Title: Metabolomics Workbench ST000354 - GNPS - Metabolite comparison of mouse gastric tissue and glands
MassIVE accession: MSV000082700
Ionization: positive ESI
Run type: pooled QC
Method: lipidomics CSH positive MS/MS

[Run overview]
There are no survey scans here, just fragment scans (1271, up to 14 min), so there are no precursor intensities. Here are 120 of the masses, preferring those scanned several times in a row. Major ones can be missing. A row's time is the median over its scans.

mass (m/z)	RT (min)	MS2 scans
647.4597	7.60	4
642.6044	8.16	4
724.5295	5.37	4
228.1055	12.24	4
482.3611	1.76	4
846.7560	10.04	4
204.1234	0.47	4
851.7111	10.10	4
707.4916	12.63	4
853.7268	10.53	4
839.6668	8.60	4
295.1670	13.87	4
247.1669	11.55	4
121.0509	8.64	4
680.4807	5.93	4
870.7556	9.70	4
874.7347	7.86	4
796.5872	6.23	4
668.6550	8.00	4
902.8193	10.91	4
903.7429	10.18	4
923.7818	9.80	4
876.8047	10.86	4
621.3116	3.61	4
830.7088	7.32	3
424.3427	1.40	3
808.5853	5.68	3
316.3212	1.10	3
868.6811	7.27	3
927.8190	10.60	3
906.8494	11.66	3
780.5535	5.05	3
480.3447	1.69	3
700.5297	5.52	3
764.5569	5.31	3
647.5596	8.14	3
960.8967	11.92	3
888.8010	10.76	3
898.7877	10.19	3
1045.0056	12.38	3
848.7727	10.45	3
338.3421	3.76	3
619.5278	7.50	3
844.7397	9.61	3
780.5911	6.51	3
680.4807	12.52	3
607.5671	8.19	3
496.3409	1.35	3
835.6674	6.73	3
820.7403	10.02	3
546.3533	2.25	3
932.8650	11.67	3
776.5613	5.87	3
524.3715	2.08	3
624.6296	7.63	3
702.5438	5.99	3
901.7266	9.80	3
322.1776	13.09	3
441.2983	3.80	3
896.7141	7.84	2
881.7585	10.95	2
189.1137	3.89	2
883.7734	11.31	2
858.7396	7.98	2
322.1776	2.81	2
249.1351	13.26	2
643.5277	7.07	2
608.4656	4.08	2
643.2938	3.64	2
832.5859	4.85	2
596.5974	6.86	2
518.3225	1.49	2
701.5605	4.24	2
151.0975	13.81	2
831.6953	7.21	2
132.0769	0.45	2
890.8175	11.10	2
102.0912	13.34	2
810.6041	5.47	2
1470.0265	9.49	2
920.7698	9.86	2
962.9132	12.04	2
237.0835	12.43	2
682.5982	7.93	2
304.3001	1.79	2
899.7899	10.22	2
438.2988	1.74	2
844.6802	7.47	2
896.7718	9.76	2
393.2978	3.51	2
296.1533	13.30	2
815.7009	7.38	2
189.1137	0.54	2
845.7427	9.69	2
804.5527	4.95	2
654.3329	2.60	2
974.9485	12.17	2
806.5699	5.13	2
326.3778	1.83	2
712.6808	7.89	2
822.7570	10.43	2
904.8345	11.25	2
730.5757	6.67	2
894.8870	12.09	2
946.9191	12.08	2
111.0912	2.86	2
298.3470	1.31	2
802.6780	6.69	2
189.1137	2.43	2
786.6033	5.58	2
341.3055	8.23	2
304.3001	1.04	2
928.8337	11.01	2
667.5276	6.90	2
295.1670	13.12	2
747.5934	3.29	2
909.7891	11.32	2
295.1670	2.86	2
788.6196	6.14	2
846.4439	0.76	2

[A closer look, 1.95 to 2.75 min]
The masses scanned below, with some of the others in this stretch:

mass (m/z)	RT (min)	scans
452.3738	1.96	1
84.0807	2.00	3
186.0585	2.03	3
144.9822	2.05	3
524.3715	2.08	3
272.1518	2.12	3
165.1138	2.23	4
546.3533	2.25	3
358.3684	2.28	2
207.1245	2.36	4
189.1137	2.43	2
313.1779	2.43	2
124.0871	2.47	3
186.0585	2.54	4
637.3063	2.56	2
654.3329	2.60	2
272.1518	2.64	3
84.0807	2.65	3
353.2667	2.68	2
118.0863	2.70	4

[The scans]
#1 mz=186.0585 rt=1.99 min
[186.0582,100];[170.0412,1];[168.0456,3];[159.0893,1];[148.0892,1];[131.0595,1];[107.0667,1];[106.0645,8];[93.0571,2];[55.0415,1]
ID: Likely formula C8H11NO2S ([M+H]+, ion C8H12NO2S+). Estimated probability 0.93. Likely class: Pyridines and derivatives. A better scan would help confirm this.
Peak assignments:
- 93.0571 C6H7N+•
- 106.0645 C7H8N+ (CH4O2S lost)
- 186.0582 C8H12NO2S+ precursor

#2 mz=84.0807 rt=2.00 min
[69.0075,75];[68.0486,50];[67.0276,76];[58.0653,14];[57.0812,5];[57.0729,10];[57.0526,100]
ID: Composition C5H10N+; not identified further. A better scan would help confirm this. Much of the strong signal is not assigned to this ion.

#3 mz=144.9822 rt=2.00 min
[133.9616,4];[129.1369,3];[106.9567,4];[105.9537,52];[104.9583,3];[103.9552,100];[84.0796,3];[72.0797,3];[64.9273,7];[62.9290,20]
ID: Reads as inorganic or metal-containing ion. Estimated probability 0.80.

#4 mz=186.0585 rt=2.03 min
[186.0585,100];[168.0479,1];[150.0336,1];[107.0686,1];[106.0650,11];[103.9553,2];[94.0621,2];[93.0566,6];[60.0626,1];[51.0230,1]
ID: Likely formula C8H11NO2S ([M+H]+, ion C8H12NO2S+). Estimated probability 0.95.
Peak assignments:
- 51.0230 C4H3+ (C4H9NO2S lost)
- 93.0566 C6H7N+•
- 106.0650 C7H8N+ (CH4O2S lost)
- 168.0479 C8H10NOS+ (H2O lost)
- 186.0585 C8H12NO2S+ precursor

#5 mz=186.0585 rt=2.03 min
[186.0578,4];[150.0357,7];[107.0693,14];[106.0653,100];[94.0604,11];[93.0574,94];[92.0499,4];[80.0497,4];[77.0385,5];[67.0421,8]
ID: Likely formula C8H11NO2S ([M+H]+, ion C8H12NO2S+). Estimated probability 0.98. Likely class: Pyridines and derivatives.
Peak assignments:
- 77.0385 C6H5+ (C2H7NO2S lost)
- 93.0574 C6H7N+•
- 106.0653 C7H8N+ (CH4O2S lost)
- 186.0578 C8H12NO2S+ precursor

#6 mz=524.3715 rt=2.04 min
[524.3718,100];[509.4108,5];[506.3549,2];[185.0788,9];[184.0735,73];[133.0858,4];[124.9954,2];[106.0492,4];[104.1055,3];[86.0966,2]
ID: Lipid: LPC 18:0 (C26H54NO7P, [M+H]+). The spectrum gives chain length, not branching or attachment site.
Peak assignments:
- 106.0492 C3H8NO3+
- 184.0735 C5H15NO4P+
- 524.3718 C26H55NO7P+ precursor

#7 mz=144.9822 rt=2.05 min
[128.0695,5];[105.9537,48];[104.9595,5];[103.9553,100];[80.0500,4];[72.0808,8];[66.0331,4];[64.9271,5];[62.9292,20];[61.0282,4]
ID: Reads as inorganic or metal-containing ion. Estimated probability 0.80.

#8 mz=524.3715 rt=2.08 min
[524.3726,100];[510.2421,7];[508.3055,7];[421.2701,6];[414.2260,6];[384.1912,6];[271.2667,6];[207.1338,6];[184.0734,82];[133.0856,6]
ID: Composition C26H55NO7P+; not identified further. Estimated probability 1.00.
Peak assignments:
- 184.0734 C5H15NO4P+
- 421.2701 C21H42O6P+ (C5H13NO lost)
- 524.3726 C26H55NO7P+ precursor

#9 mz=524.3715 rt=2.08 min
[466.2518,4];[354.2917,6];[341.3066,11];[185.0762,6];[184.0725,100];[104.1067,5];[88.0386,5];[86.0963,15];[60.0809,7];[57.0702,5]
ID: [M+H]+ of LPC 18:0, C26H54NO7P (rule-based lipid annotation).
Peak assignments:
- 57.0702 C4H9+
- 60.0809 C3H10N+
- 86.0963 C5H12N+
- 88.0386 C3H6NO2+
- 104.1067 C5H14NO+
- 184.0725 C5H15NO4P+
- 341.3066 C24H39N+•

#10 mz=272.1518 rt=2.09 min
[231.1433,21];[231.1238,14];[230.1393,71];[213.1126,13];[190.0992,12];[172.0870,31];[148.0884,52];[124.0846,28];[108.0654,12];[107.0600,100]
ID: Ranked ion formulas (unconfirmed): C14H18N5O+, score 0.63. The first would be C14H17N5O as [M+H]+. Assuming C14H18N5O+: fragment formulas: 231.1238 C12H15N4O+, 230.1393 C12H16N5+, 213.1126 C12H13N4+, 172.0870 C10H10N3+, 107.0600 C6H7N2+. Neutral losses: C2H2O to 230.1393.

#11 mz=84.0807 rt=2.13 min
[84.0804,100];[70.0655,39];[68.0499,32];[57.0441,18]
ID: Composition C5H10N+; not identified further. Estimated probability 0.92.
Peak assignments:
- 68.0499 C4H6N+ (CH4 lost)
- 70.0655 C4H8N+ (CH2 lost)
- 84.0804 C5H10N+ precursor

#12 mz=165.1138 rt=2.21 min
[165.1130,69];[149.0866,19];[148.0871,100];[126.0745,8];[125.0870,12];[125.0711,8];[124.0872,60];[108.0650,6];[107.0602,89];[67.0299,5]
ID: Composition C8H13N4+; not identified further. Estimated probability 1.00.
Peak assignments:
- 67.0299 C3H3N2+ (C5H10N2 lost)
- 107.0602 C6H7N2+ (C2H6N2 lost)
- 124.0872 C6H10N3+ (C2H3N lost)
- 148.0871 C8H10N3+ (NH3 lost)
- 165.1130 C8H13N4+ precursor

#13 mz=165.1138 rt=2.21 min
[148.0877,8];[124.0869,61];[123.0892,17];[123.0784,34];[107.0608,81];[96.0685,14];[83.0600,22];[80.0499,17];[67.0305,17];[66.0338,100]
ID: Composition C8H13N4+; not identified further. Estimated probability 1.00.
Peak assignments:
- 66.0338 C4H4N+ (C4H9N3 lost)
- 80.0499 C5H6N+ (C3H7N3 lost)
- 83.0600 C4H7N2+ (C4H6N2 lost)
- 107.0608 C6H7N2+ (C2H6N2 lost)
- 123.0784 C6H9N3+•
- 124.0869 C6H10N3+ (C2H3N lost)

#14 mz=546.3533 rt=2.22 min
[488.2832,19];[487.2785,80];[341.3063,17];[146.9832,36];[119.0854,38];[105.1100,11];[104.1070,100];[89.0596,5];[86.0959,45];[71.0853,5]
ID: Tentative: LPC 18:0 (C26H54NO7P, [M+Na]+). Branching and the place of the chain on the backbone are not determined.
Peak assignments:
- 86.0959 C5H12N+
- 104.1070 C5H14NO+
- 146.9832 C4H4O4P+
- 341.3063 C24H39N+•
- 487.2785 C23H45NaO7P+ (C3H9N lost)

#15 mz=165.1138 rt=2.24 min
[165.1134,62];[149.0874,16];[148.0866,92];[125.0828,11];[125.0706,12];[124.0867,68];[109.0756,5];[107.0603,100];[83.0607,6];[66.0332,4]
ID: Composition C8H13N4+; not identified further. Estimated probability 1.00.
Peak assignments:
- 83.0607 C4H7N2+ (C4H6N2 lost)
- 107.0603 C6H7N2+ (C2H6N2 lost)
- 109.0756 C6H9N2+ (C2H4N2 lost)
- 124.0867 C6H10N3+ (C2H3N lost)
- 125.0828 C5H9N4+ (C3H4 lost)
- 148.0866 C8H10N3+ (NH3 lost)
- 165.1134 C8H13N4+ precursor

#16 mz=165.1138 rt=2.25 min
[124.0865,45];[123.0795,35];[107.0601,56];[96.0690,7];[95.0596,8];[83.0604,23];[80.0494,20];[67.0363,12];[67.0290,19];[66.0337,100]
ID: Composition C8H13N4+; not identified further. Estimated probability 1.00.
Peak assignments:
- 66.0337 C4H4N+ (C4H9N3 lost)
- 67.0290 C3H3N2+ (C5H10N2 lost)
- 80.0494 C5H6N+ (C3H7N3 lost)
- 83.0604 C4H7N2+ (C4H6N2 lost)
- 95.0596 C5H7N2+ (C3H6N2 lost)
- 107.0601 C6H7N2+ (C2H6N2 lost)
- 123.0795 C6H9N3+•
- 124.0865 C6H10N3+ (C2H3N lost)

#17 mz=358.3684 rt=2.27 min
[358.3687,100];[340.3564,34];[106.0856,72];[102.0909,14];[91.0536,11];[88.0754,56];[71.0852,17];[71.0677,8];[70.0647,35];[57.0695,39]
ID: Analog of Lauryldiethanolamine (CCCCCCCCCCCCN(CCO)CCO); mass difference +84.0939, +C6H12. Formula C22H47NO2, [M+H]+. The link is tentative.
Peak assignments:
- 57.0695 C4H9+
- 70.0647 C4H8N+
- 71.0852 C5H11+
- 88.0754 C4H10NO+
- 102.0909 C5H12NO+
- 106.0856 C4H12NO2+
- 340.3564 C22H46NO+ (H2O lost)
- 358.3687 C22H48NO2+ precursor

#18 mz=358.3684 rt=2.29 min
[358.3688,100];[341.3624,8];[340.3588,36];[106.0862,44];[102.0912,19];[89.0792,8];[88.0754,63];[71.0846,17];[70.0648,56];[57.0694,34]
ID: Composition C22H48NO2+; not identified further. Estimated probability 1.00.
Peak assignments:
- 57.0694 C4H9+
- 71.0846 C5H11+
- 358.3688 C22H48NO2+ precursor

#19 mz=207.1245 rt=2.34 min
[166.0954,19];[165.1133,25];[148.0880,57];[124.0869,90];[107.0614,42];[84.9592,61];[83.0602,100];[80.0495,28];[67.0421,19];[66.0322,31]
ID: Composition C10H15N4O+; not identified further. Estimated probability 0.91.
Peak assignments:
- 80.0495 C5H6N+ (C5H9N3O lost)
- 83.0602 C4H7N2+ (C6H8N2O lost)
- 124.0869 C6H10N3+ (C4H5NO lost)
- 165.1133 C8H13N4+ (C2H2O lost)

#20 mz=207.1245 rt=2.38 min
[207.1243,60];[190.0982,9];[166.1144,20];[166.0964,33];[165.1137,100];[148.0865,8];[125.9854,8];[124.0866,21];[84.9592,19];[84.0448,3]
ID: Composition C10H15N4O+; not identified further. Estimated probability 0.97.
Peak assignments:
- 124.0866 C6H10N3+ (C4H5NO lost)
- 148.0865 C8H10N3+ (C2H5NO lost)
- 165.1137 C8H13N4+ (C2H2O lost)
- 166.0964 C8H12N3O+ (C2H3N lost)
- 207.1243 C10H15N4O+ precursor

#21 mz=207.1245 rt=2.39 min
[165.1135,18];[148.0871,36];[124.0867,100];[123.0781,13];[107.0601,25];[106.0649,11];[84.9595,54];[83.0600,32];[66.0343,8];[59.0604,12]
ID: Composition C10H15N4O+; not identified further. Estimated probability 0.91.
Peak assignments:
- 59.0604 C2H7N2+ (C8H8N2O lost)
- 66.0343 C4H4N+ (C6H11N3O lost)
- 83.0600 C4H7N2+ (C6H8N2O lost)
- 106.0649 C7H8N+ (C3H7N3O lost)
- 107.0601 C6H7N2+ (C4H8N2O lost)
- 123.0781 C6H9N3+•
- 124.0867 C6H10N3+ (C4H5NO lost)
- 148.0871 C8H10N3+ (C2H5NO lost)
- 165.1135 C8H13N4+ (C2H2O lost)

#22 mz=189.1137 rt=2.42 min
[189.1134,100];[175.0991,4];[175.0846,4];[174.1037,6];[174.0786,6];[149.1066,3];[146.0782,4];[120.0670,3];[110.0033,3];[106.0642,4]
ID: Best ion formula, uncertain: C10H13N4+. This ion alone may not settle the call.

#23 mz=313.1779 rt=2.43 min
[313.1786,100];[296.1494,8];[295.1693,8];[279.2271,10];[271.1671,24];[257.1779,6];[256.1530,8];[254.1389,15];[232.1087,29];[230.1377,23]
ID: Neutral losses: NH3 to 296.1494, C2H2O to 271.1671.

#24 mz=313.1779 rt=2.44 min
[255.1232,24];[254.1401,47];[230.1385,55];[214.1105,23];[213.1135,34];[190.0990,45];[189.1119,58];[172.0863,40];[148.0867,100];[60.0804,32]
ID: By mass alone: 172.0863 C10H10N3+, 148.0867 C8H10N3+, 60.0804 C3H10N+.

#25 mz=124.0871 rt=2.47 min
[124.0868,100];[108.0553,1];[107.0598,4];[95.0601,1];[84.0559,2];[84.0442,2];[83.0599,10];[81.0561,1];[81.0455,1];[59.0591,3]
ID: Composition C6H10N3+; not identified further. Estimated probability 1.00.
Peak assignments:
- 81.0455 C4H5N2+ (C2H5N lost)
- 83.0599 C4H7N2+ (C2H3N lost)
- 84.0559 C3H6N3+ (C3H4 lost)
- 95.0601 C5H7N2+ (CH3N lost)
- 107.0598 C6H7N2+ (NH3 lost)
- 108.0553 C5H6N3+ (CH4 lost)
- 124.0868 C6H10N3+ precursor

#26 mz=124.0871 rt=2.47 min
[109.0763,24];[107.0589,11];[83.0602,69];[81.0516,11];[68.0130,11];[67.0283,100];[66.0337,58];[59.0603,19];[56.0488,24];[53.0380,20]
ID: Composition C6H10N3+; not identified further. Estimated probability 1.00. Likely class: Diazines.
Peak assignments:
- 53.0380 C4H5+ (C2H5N3 lost)
- 56.0488 C3H6N+ (C3H4N2 lost)
- 59.0603 C2H7N2+ (C4H3N lost)
- 66.0337 C4H4N+ (C2H6N2 lost)
- 67.0283 C3H3N2+ (C3H7N lost)
- 83.0602 C4H7N2+ (C2H3N lost)

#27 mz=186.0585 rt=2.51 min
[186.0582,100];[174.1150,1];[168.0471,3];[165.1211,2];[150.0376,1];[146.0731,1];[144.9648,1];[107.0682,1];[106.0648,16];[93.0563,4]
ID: Likely formula C8H11NO2S ([M+H]+, ion C8H12NO2S+). Estimated probability 0.91.
Peak assignments:
- 93.0563 C6H7N+•
- 106.0648 C7H8N+ (CH4O2S lost)
- 150.0376 C8H8NS+ (2 H2O lost)
- 168.0471 C8H10NOS+ (H2O lost)
- 186.0582 C8H12NO2S+ precursor

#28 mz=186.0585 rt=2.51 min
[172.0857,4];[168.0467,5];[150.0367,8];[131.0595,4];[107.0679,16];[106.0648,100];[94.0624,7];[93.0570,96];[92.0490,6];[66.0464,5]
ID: Likely formula C8H11NO2S ([M+H]+, ion C8H12NO2S+). Estimated probability 0.98.
Peak assignments:
- 92.0490 C6H6N+ (C2H6O2S lost)
- 93.0570 C6H7N+•
- 106.0648 C7H8N+ (CH4O2S lost)
- 150.0367 C8H8NS+ (2 H2O lost)
- 168.0467 C8H10NOS+ (H2O lost)

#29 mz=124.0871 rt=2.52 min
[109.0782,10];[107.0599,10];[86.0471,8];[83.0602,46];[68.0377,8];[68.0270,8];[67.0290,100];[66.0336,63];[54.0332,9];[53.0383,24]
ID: Composition C6H10N3+; not identified further. Estimated probability 1.00. Likely class: Diazines.
Peak assignments:
- 53.0383 C4H5+ (C2H5N3 lost)
- 54.0332 C3H4N+ (C3H6N2 lost)
- 66.0336 C4H4N+ (C2H6N2 lost)
- 67.0290 C3H3N2+ (C3H7N lost)
- 83.0602 C4H7N2+ (C2H3N lost)
- 107.0599 C6H7N2+ (NH3 lost)

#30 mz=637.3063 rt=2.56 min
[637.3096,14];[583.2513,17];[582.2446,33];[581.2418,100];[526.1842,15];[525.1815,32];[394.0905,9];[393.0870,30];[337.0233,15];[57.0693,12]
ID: Best ion formula, uncertain: C33H51O8P2+. Estimated probability 0.58.
Chance of each structure for C33H50O8P2 [M+H]+:
- CC(C)(C)c1ccc(OP2(=O)OCC3(CO2)COP(=O)(Oc2ccc(C(C)(C)C)cc2C(C)(C)C)OC3)c(C(C)(C)C)c1 (0.47)
- something else (0.53)
Peak assignments:
- 57.0693 C4H9+
- 337.0233 C11H15O8P2+
- 393.0870 C15H23O8P2+
- 581.2418 C29H43O8P2+ (C4H8 lost)
- 637.3096 C33H51O8P2+ precursor

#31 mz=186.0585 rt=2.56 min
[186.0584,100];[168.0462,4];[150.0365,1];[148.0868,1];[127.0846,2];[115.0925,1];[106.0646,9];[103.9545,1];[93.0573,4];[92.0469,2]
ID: Likely formula C8H11NO2S ([M+H]+, ion C8H12NO2S+). A better scan would help confirm this. Estimated probability 0.87.
Peak assignments:
- 93.0573 C6H7N+•
- 106.0646 C7H8N+ (CH4O2S lost)
- 150.0365 C8H8NS+ (2 H2O lost)
- 186.0584 C8H12NO2S+ precursor

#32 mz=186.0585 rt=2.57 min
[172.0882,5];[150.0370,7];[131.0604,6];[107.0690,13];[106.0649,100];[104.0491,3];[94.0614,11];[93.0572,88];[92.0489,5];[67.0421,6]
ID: Likely formula C8H11NO2S ([M+H]+, ion C8H12NO2S+). Estimated probability 0.98. Likely class: Pyridines and derivatives.
Peak assignments:
- 92.0489 C6H6N+ (C2H6O2S lost)
- 93.0572 C6H7N+•
- 106.0649 C7H8N+ (CH4O2S lost)
- 150.0370 C8H8NS+ (2 H2O lost)

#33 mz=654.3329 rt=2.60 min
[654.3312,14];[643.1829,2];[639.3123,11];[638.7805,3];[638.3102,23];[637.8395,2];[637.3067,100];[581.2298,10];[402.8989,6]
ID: Best ion formula, uncertain: C33H54NO8P2+. This spectrum alone may not be enough to confirm it. Estimated probability 0.61.
Chance of each structure for C33H50O8P2 [M+NH4]+:
- CC(C)(C)c1ccc(OP2(=O)OCC3(CO2)COP(=O)(Oc2ccc(C(C)(C)C)cc2C(C)(C)C)OC3)c(C(C)(C)C)c1 (0.30)
- something else (0.70)
Peak assignments:
- 637.3067 C33H51O8P2+ (NH3 lost)
- 654.3312 C33H54NO8P2+ precursor

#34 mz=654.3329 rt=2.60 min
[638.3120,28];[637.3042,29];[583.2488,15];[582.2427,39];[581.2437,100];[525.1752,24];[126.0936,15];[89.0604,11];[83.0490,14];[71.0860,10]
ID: Best ion formula, uncertain: C33H54NO8P2+. This spectrum alone may not be enough to confirm it. Estimated probability 0.67.
Chance of each structure for C33H50O8P2 [M+NH4]+:
- CC(C)(C)c1ccc(OP2(=O)OCC3(CO2)COP(=O)(Oc2ccc(C(C)(C)C)cc2C(C)(C)C)OC3)c(C(C)(C)C)c1 (0.34)
- something else (0.66)
Peak assignments:
- 71.0860 C5H11+
- 83.0490 C5H7O+
- 581.2437 C29H43O8P2+ (C4H11N lost)
- 637.3042 C33H51O8P2+ (NH3 lost)
- 638.3120 C33H52O8P2+•

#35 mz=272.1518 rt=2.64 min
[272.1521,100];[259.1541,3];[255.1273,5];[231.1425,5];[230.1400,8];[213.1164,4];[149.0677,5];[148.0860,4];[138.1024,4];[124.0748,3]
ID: Neutral losses: C2H2O to 230.1400. By mass alone: 138.1024 C7H12N3+.

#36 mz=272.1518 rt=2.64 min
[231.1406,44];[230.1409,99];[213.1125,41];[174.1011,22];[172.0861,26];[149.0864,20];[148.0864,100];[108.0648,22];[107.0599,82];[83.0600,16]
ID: Ranked ion formulas (unconfirmed): C14H18N5O+, score 0.54. The first would be C14H17N5O as [M+H]+. Assuming C14H18N5O+: assigned product ions: 213.1125 C12H13N4+, 172.0861 C10H10N3+, 148.0864 C8H10N3+, 107.0599 C6H7N2+, 83.0600 C4H7N2+. Neutral losses: C2H2O to 230.1409.

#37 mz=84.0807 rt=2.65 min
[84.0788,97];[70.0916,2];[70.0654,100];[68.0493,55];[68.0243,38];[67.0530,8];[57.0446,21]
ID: Composition C5H10N+; not identified further. Estimated probability 0.92.
Peak assignments:
- 68.0493 C4H6N+ (CH4 lost)
- 70.0654 C4H8N+ (CH2 lost)

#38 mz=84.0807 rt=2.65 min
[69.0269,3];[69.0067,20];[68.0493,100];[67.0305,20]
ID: Likely formula C5H9N ([M+H]+, ion C5H10N+). Estimated probability 0.71.
Chance of each structure for C5H9N [M+H]+:
- Pivalonitrile, CC(C)(C)C#N (0.17)
- something else (0.83)
Peak assignments:
- 68.0493 C4H6N+ (CH4 lost)

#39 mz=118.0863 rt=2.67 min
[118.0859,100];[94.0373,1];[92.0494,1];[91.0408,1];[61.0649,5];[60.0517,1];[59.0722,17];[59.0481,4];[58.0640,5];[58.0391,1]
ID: Best ion formula, uncertain: C5H12NO2+. This spectrum alone may not be enough to confirm it. Estimated probability 0.84.
Chance of each structure for C5H12NO2 [M]+:
- methoxycarbonyl(trimethyl)azanium, COC(=O)[N+](C)(C)C (0.31)
- C[N+](C)(C)COC=O (in silico) (0.03)
- something else (0.66)
Peak assignments:
- 58.0640 C3H8N+ (C2H4O2 lost)
- 59.0481 C3H7O+ (C2H5NO lost)
- 61.0649 C3H9O+ (C2H3NO lost)
- 118.0859 C5H12NO2+ precursor

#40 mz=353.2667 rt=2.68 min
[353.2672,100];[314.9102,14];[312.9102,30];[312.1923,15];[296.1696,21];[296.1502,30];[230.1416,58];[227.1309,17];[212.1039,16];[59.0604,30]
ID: By mass alone: 59.0604 C2H7N2+.

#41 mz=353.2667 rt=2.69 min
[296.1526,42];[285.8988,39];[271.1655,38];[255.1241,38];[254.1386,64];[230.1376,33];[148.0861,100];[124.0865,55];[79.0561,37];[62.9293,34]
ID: By mass alone: 148.0861 C8H10N3+, 124.0865 C6H10N3+.

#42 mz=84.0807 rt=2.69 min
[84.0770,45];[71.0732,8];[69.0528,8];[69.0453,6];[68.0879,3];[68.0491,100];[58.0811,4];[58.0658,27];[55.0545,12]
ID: Best ion formula, uncertain: C5H10N+. Estimated probability 0.62.
Chance of each structure for C5H10N [M]+:
- ethynyl(trimethyl)azanium, C#C[N+](C)(C)C (0.07)
- 2,2-dimethyl-2-azoniabicyclo[1.1.0]butane, C[N+]1(C)C2CC21 (0.05)
- something else (0.88)
Peak assignments:
- 55.0545 C4H7+ (CH3N lost)
- 58.0658 C3H8N+ (C2H2 lost)
- 68.0491 C4H6N+ (CH4 lost)

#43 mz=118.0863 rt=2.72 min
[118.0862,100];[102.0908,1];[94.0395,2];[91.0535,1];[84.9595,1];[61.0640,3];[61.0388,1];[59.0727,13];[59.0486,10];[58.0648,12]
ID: Composition C5H12NO2+; not identified further. Estimated probability 1.00.
Chance of each structure for C5H12NO2 [M]+:
- methoxycarbonyl(trimethyl)azanium, COC(=O)[N+](C)(C)C (0.25)
- C[N+](C)(C)COC=O (in silico) (0.04)
- something else (0.71)
Peak assignments:
- 58.0648 C3H8N+ (C2H4O2 lost)
- 59.0486 C3H7O+ (C2H5NO lost)
- 61.0640 C3H9O+ (C2H3NO lost)
- 118.0862 C5H12NO2+ precursor

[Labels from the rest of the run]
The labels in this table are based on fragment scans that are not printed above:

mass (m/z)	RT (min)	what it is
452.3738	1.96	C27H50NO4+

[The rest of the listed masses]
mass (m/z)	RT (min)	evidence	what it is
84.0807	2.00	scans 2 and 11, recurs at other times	probably C5H10N+ (the spectrum may be mixed) (perhaps background, or a peak's tail)
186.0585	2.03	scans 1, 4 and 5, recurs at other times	probably C8H11NO2S [M+H]+ (perhaps background, or a peak's tail)
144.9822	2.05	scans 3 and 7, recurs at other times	probably an inorganic or metal-containing ion (perhaps background, or a peak's tail)
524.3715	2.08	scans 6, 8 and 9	LPC 18:0, C26H54NO7P [M+H]+
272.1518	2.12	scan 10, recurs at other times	unknown (perhaps background, or a peak's tail)
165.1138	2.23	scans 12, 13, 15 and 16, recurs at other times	C8H13N4+ (perhaps background, or a peak's tail)
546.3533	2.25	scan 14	tentatively LPC 18:0 or an isomer, C26H54NO7P [M+Na]+
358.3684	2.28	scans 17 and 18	probably C22H47NO2 [M+H]+
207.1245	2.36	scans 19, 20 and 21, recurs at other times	C10H15N4O+ (perhaps background, or a peak's tail)
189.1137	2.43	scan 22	tentatively C10H13N4+
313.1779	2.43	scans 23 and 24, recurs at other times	unknown (perhaps background, or a peak's tail)
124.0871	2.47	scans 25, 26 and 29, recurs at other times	C6H10N3+ (perhaps background, or a peak's tail)
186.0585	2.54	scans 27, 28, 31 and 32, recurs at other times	probably C8H11NO2S [M+H]+ (perhaps background, or a peak's tail)
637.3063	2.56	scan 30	tentatively C33H51O8P2+
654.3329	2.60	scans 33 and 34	tentatively C33H54NO8P2+
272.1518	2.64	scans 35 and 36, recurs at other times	unknown (perhaps background, or a peak's tail)
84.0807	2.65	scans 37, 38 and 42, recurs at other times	probably C5H9N [M+H]+ (perhaps background, or a peak's tail)
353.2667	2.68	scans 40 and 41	unknown
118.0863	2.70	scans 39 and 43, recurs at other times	tentatively C5H12NO2+ (perhaps background, or a peak's tail)